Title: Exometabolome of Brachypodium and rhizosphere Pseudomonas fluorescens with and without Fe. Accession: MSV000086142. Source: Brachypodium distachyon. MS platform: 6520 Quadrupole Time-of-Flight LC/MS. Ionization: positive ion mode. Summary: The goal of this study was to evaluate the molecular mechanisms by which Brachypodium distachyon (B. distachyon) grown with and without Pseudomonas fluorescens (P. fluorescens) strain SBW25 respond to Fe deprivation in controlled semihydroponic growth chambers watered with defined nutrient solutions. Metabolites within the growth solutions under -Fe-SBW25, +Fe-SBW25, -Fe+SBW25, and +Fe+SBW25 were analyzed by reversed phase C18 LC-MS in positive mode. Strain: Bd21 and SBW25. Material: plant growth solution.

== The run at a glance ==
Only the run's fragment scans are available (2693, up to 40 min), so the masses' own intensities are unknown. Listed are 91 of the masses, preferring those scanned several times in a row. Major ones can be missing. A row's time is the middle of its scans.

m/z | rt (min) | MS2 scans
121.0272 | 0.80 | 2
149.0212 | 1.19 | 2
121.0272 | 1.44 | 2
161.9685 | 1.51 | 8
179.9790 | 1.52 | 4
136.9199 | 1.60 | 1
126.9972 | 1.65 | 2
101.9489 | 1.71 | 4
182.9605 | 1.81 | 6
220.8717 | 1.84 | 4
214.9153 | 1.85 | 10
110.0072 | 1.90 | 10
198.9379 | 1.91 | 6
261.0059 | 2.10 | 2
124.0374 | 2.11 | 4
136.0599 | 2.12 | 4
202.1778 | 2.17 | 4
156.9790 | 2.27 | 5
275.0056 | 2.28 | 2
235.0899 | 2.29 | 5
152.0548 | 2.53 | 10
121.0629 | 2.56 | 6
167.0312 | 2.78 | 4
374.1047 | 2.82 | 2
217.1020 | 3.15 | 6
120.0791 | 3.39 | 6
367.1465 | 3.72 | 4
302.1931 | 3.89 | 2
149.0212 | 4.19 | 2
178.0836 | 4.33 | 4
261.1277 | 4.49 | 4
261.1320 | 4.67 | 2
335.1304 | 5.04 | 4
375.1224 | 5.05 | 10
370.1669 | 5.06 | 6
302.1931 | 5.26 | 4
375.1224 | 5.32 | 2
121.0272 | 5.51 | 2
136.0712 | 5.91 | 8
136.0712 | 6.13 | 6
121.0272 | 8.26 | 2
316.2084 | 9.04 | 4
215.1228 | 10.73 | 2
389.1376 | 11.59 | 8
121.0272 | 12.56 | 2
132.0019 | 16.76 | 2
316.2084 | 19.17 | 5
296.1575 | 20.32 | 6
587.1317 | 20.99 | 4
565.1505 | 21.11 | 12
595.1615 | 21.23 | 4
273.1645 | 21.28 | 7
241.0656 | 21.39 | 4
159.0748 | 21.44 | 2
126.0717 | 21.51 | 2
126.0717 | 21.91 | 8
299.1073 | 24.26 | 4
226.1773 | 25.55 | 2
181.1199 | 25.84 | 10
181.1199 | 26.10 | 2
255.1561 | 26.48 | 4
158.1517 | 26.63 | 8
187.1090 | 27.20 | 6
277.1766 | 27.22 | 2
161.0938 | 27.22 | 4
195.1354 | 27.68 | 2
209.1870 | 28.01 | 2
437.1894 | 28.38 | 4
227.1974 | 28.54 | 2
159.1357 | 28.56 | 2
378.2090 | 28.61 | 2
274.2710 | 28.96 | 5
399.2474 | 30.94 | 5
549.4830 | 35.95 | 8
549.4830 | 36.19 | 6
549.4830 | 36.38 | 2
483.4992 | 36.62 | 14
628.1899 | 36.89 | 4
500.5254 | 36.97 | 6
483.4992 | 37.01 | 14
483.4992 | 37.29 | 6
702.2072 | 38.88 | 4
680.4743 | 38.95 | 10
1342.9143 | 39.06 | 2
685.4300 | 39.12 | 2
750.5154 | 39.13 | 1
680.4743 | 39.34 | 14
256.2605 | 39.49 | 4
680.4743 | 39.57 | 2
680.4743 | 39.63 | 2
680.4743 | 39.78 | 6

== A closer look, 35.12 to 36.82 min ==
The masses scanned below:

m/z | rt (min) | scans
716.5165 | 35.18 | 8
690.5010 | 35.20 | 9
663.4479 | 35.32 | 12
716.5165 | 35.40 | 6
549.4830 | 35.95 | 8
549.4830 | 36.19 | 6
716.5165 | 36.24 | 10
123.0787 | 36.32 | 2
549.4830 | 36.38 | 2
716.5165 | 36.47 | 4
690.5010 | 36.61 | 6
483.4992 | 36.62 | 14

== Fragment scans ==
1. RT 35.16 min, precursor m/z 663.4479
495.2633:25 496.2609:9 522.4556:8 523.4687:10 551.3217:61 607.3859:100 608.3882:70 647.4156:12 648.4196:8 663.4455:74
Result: Likely formula C42H63O4P ([M+H]+, ion C42H64O4P+). Class: Organic phosphoric acids and derivatives.
Possible structures for C42H63O4P [M+H]+ (probability):
- Tris(2,4-di-tert-butylphenyl)phosphate, CC(C)(C)c1ccc(OP(=O)(Oc2ccc(C(C)(C)C)cc2C(C)(C)C)Oc2ccc(C(C)(C)C)cc2C(C)(C)C)c(C(C)(C)C)c1 0.40
- not listed 0.60
Peak assignments:
- 663.4455 C42H64O4P+ (precursor)
- 647.4156 C41H60O4P+
- 607.3859 C38H56O4P+
- 551.3217 C34H48O4P+
- 495.2633 C30H40O4P+

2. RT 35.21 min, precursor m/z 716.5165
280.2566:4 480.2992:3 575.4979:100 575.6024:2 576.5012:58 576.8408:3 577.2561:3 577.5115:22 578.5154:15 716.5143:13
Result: Lipid: PE 34:2 (C39H74NO8P, [M+H]+).
Peak assignments:
- 716.5143 C39H75NO8P+ (precursor)
- 577.5115 C37H69O4+
- 575.4979 C37H67O4+

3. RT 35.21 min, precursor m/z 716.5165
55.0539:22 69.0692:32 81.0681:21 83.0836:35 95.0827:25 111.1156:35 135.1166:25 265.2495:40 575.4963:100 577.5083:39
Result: Lipid: PE 34:2 (C39H74NO8P, [M+H]+).
Peak assignments:
- 575.4963 C37H67O4+
- 265.2495 C18H33O+
- 135.1166 C10H15+
- 111.1156 C8H15+
- 81.0681 C6H9+
- 69.0692 C5H9+
- 55.0539 C4H7+

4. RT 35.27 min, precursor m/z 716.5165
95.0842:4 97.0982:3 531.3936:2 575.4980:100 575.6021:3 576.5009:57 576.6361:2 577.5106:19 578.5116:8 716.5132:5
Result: Fragments are those of a phosphatidylethanolamine. Mass fits PE 34:2, C39H74NO8P, as [M+H]+.
Peak assignments:
- 716.5132 C39H75NO8P+ (precursor)
- 577.5106 C37H69O4+
- 575.4980 C37H67O4+

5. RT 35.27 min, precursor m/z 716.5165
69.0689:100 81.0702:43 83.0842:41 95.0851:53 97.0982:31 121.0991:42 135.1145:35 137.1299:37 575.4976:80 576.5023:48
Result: Fragments are those of a phosphatidylethanolamine. Mass fits PE 34:2, C39H74NO8P, as [M+H]+. Sum composition; the individual chains are not resolved.
Peak assignments:
- 575.4976 C37H67O4+
- 121.0991 C9H13+
- 95.0851 C7H11+
- 83.0842 C6H11+
- 81.0702 C6H9+
- 69.0689 C5H9+

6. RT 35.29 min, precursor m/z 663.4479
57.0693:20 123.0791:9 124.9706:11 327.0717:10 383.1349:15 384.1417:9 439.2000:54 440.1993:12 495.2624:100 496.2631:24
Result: The ion is C42H64O4P+.
Peak assignments:
- 495.2624 C30H40O4P+
- 439.2000 C26H32O4P+
- 383.1349 C22H24O4P+
- 123.0791 C8H11O+
- 57.0693 C4H9+

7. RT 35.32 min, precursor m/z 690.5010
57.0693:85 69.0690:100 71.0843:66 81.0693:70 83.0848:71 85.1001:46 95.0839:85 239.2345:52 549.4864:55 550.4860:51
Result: phosphatidylethanolamine; PE 32:1; C37H72NO8P; [M+H]+. Only the total of carbons and double bonds is known.
Peak assignments:
- 549.4864 C35H65O4+
- 239.2345 C16H31O+
- 95.0839 C7H11+
- 85.1001 C6H13+
- 83.0848 C6H11+
- 81.0693 C6H9+
- 71.0843 C5H11+
- 69.0690 C5H9+
- 57.0693 C4H9+

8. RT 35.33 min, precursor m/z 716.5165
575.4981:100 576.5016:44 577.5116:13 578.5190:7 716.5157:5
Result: PE 34:2, C39H74NO8P, [M+H]+; phosphatidylethanolamine by its class-specific fragments.
Peak assignments:
- 716.5157 C39H75NO8P+ (precursor)
- 577.5116 C37H69O4+
- 575.4981 C37H67O4+

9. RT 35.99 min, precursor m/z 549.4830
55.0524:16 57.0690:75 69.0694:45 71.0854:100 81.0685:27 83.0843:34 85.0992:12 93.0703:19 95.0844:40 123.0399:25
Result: Likely formula C35H66O5 ([M+H-H2O]+, ion C35H65O4+). A better scan would help confirm this.
Peak assignments:
- 95.0844 C7H11+
- 83.0843 C6H11+
- 81.0685 C6H9+
- 71.0854 C5H11+
- 69.0694 C5H9+
- 57.0690 C4H9+

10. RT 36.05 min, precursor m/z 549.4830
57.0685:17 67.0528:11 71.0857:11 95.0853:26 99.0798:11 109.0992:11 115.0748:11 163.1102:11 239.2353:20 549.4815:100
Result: Best ion formula, uncertain: C35H65O4+.
Peak assignments:
- 549.4815 C35H65O4+ (precursor)
- 239.2353 C16H31O+
- 163.1102 C11H15O+
- 115.0748 C6H11O2+
- 99.0798 C6H11O+
- 95.0853 C7H11+
- 71.0857 C5H11+
- 67.0528 C5H7+
- 57.0685 C4H9+

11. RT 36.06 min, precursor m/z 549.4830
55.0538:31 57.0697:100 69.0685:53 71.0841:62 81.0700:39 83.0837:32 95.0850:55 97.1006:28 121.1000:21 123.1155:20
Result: Best ion formula, uncertain: C35H65O4+.
Peak assignments:
- 123.1155 C9H15+
- 121.1000 C9H13+
- 97.1006 C7H13+
- 95.0850 C7H11+
- 81.0700 C6H9+
- 71.0841 C5H11+
- 69.0685 C5H9+
- 57.0697 C4H9+
- 55.0538 C4H7+

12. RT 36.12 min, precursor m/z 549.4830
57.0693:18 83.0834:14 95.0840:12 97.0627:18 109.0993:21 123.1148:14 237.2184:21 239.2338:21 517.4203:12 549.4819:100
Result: Best ion formula, uncertain: C35H65O4+.

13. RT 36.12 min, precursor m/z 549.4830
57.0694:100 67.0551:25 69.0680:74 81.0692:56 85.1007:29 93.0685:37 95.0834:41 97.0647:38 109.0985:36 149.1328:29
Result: The ion is C35H65O4+. A better scan would help confirm this.

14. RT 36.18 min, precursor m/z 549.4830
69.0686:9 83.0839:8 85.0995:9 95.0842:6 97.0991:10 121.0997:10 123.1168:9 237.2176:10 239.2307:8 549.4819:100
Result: The ion is C35H65O4+. A better scan would help confirm this.

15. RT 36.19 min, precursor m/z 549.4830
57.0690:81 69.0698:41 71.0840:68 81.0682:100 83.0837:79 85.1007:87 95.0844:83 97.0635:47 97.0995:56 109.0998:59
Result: Likely formula C35H66O5 ([M+H-H2O]+, ion C35H65O4+). Class: Glycerolipids. A better scan would help confirm this.
Peak assignments:
- 109.0998 C8H13+
- 97.0995 C7H13+
- 97.0635 C6H9O+
- 95.0844 C7H11+
- 85.1007 C6H13+
- 81.0682 C6H9+
- 71.0840 C5H11+
- 69.0698 C5H9+
- 57.0690 C4H9+

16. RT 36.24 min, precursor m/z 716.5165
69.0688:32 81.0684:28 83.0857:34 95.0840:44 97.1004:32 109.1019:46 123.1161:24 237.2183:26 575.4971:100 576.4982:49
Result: Level 3: PE 34:2 | C39H74NO8P | [M+H]+.
Peak assignments:
- 575.4971 C37H67O4+
- 237.2183 C16H29O+
- 123.1161 C9H15+
- 97.1004 C7H13+
- 95.0840 C7H11+
- 83.0857 C6H11+
- 81.0684 C6H9+
- 69.0688 C5H9+

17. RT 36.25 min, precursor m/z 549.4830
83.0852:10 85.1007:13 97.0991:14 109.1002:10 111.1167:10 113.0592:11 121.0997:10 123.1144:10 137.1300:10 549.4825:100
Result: The ion is C35H65O4+. A better scan would help confirm this.

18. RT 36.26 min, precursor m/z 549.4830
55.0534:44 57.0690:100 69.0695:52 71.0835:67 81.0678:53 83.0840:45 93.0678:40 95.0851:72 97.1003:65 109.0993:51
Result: Likely formula C35H66O5 ([M+H-H2O]+, ion C35H65O4+). A better scan would help confirm this.
Peak assignments:
- 109.0993 C8H13+
- 97.1003 C7H13+
- 95.0851 C7H11+
- 83.0840 C6H11+
- 69.0695 C5H9+
- 57.0690 C4H9+
- 55.0534 C4H7+

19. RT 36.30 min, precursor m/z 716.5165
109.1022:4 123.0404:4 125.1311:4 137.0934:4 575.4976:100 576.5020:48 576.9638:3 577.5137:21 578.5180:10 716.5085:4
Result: Fragments are those of a phosphatidylethanolamine. Mass fits PE 34:2, C39H74NO8P, as [M+H]+.
Peak assignments:
- 716.5085 C39H75NO8P+ (precursor)
- 577.5137 C37H69O4+
- 575.4976 C37H67O4+

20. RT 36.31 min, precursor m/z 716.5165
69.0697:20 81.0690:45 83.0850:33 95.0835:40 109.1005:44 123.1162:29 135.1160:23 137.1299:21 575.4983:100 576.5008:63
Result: Level 3: PE 34:2 | C39H74NO8P | [M+H]+. Only the total of carbons and double bonds is known.
Peak assignments:
- 575.4983 C37H67O4+
- 135.1160 C10H15+
- 123.1162 C9H15+
- 109.1005 C8H13+
- 83.0850 C6H11+
- 81.0690 C6H9+
- 69.0697 C5H9+

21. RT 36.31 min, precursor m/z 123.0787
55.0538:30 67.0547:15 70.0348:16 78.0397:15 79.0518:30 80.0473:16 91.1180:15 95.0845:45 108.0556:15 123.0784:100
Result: Likely formula C8H10O ([M+H]+, ion C8H11O+). A better scan would help confirm this.
Peak assignments:
- 123.0784 C8H11O+ (precursor)
- 108.0556 C7H8O+•
- 95.0845 C7H11+
- 67.0547 C5H7+
- 55.0538 C4H7+

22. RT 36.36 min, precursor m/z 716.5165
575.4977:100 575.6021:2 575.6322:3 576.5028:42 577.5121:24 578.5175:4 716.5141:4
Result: [M+H]+ of PE 34:2, C39H74NO8P (rule-based lipid annotation).
Peak assignments:
- 716.5141 C39H75NO8P+ (precursor)
- 577.5121 C37H69O4+
- 575.4977 C37H67O4+

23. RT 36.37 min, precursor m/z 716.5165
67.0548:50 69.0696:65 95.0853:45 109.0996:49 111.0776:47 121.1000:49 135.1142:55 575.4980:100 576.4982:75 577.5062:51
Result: PE 34:2, C39H74NO8P, [M+H]+; phosphatidylethanolamine by its class-specific fragments. Only the total of carbons and double bonds is known.
Peak assignments:
- 575.4980 C37H67O4+
- 121.1000 C9H13+
- 109.0996 C8H13+
- 95.0853 C7H11+
- 69.0696 C5H9+

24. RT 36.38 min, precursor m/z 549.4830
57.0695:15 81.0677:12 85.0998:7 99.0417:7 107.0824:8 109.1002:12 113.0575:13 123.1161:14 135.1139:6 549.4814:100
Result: Best ion formula, uncertain: C35H65O4+.

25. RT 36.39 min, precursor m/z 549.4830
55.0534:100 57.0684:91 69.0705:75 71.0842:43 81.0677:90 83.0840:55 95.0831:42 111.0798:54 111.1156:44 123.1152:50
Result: The ion is C35H65O4+. A better scan would help confirm this.

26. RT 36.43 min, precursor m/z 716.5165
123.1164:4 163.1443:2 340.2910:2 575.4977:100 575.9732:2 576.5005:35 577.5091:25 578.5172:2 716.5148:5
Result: Lipid: PE 34:2 (C39H74NO8P, [M+H]+). Sum composition; the individual chains are not resolved.
Peak assignments:
- 716.5148 C39H75NO8P+ (precursor)
- 575.4977 C37H67O4+

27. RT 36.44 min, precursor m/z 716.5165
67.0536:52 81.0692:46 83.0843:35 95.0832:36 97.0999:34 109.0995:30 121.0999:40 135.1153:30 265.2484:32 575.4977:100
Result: [M+H]+ of PE 34:2, C39H74NO8P (rule-based lipid annotation). Only the total of carbons and double bonds is known.
Peak assignments:
- 575.4977 C37H67O4+
- 135.1153 C10H15+
- 121.0999 C9H13+
- 109.0995 C8H13+
- 97.0999 C7H13+
- 83.0843 C6H11+
- 81.0692 C6H9+
- 67.0536 C5H7+

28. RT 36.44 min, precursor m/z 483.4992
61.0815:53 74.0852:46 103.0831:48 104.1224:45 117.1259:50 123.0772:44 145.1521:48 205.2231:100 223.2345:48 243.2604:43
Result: Small ions: 117.1259 C7H17O+.

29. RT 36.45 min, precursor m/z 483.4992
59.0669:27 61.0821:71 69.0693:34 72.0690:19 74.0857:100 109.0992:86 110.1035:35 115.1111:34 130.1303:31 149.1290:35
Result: Small ions: 115.1111 C7H15O+, 69.0693 C5H9+.

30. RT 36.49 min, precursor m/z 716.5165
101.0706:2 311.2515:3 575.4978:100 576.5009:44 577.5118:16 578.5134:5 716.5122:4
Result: Fragments are those of a phosphatidylethanolamine. Mass fits PE 34:2, C39H74NO8P, as [M+H]+.
Peak assignments:
- 716.5122 C39H75NO8P+ (precursor)
- 577.5118 C37H69O4+
- 575.4978 C37H67O4+

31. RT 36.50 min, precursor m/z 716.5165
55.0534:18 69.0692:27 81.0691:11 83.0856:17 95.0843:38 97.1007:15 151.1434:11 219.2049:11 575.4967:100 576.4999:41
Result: Fragments are those of a phosphatidylethanolamine. Mass fits PE 34:2, C39H74NO8P, as [M+H]+. Sum composition; the individual chains are not resolved.
Peak assignments:
- 575.4967 C37H67O4+
- 97.1007 C7H13+
- 95.0843 C7H11+
- 83.0856 C6H11+
- 81.0691 C6H9+
- 69.0692 C5H9+
- 55.0534 C4H7+

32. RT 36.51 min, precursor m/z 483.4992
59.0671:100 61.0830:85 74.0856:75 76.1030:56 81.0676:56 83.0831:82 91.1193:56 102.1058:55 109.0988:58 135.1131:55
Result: No confident match or formula.

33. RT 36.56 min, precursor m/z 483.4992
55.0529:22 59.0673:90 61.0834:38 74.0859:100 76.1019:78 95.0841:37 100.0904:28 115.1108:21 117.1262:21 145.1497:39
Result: Small ions: 117.1262 C7H17O+, 95.0841 C7H11+, 55.0529 C4H7+.

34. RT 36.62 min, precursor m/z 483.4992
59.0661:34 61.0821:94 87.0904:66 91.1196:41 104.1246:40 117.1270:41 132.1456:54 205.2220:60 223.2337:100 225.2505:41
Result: Small ions: 117.1270 C7H17O+, 87.0904 C4H11N2+.

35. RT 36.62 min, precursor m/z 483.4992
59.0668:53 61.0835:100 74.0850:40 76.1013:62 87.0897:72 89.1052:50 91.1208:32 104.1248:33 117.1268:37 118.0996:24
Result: Small ions: 117.1268 C7H17O+.

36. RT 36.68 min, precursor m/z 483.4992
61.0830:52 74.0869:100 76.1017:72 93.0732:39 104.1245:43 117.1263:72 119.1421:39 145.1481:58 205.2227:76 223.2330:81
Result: Small ions: 117.1263 C7H17O+.

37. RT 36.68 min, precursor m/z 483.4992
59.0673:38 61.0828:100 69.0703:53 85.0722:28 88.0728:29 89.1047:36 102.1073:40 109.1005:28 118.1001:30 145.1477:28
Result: Small ions: 109.1005 C8H13+, 69.0703 C5H9+.

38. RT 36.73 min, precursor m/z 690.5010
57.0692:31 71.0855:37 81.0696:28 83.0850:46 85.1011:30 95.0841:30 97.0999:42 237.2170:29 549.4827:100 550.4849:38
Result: phosphatidylethanolamine; PE 32:1; C37H72NO8P; [M+H]+. Only the total of carbons and double bonds is known.
Peak assignments:
- 549.4827 C35H65O4+
- 97.0999 C7H13+
- 95.0841 C7H11+
- 85.1011 C6H13+
- 83.0850 C6H11+
- 81.0696 C6H9+
- 71.0855 C5H11+
- 57.0692 C4H9+

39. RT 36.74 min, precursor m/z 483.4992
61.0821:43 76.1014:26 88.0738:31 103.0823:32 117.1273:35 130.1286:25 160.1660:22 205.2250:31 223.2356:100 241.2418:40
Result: Small ions: 117.1273 C7H17O+.

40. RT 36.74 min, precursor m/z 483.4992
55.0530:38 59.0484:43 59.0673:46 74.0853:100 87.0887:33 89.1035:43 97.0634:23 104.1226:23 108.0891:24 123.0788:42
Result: Small ions: 59.0484 C3H7O+, 55.0530 C4H7+.

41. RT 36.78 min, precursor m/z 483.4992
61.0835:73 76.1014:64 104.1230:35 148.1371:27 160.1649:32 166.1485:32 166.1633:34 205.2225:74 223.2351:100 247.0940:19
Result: Unknown.

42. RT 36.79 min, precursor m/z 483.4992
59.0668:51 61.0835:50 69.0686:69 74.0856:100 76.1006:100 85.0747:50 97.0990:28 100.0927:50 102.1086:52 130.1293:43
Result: Small ions: 85.0747 C4H9N2+, 69.0686 C5H9+.

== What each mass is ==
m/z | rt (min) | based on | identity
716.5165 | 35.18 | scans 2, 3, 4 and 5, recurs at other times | PE 34:2, C39H74NO8P [M+H]+ (perhaps background, or a peak's tail)
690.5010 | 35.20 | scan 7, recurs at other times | PE 32:1, C37H72NO8P [M+H]+ (perhaps background, or a peak's tail)
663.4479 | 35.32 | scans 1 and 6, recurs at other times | probably C42H63O4P [M+H]+ (perhaps background, or a peak's tail)
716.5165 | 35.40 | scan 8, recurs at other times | PE 34:2, C39H74NO8P [M+H]+ (perhaps background, or a peak's tail)
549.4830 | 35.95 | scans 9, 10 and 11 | probably C35H66O5 [M+H-H2O]+
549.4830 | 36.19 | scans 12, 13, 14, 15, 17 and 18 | probably C35H66O5 [M+H-H2O]+
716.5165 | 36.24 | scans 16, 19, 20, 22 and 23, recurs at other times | PE 34:2, C39H74NO8P [M+H]+ (perhaps background, or a peak's tail)
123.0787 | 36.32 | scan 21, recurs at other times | probably C8H10O [M+H]+ (perhaps background, or a peak's tail)
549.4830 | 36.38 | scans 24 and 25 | tentatively C35H65O4+
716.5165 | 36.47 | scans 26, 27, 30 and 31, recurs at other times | PE 34:2, C39H74NO8P [M+H]+ (perhaps background, or a peak's tail)
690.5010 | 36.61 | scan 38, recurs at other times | PE 32:1, C37H72NO8P [M+H]+ (perhaps background, or a peak's tail)
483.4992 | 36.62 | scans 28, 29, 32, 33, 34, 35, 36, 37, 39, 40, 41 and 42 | unknown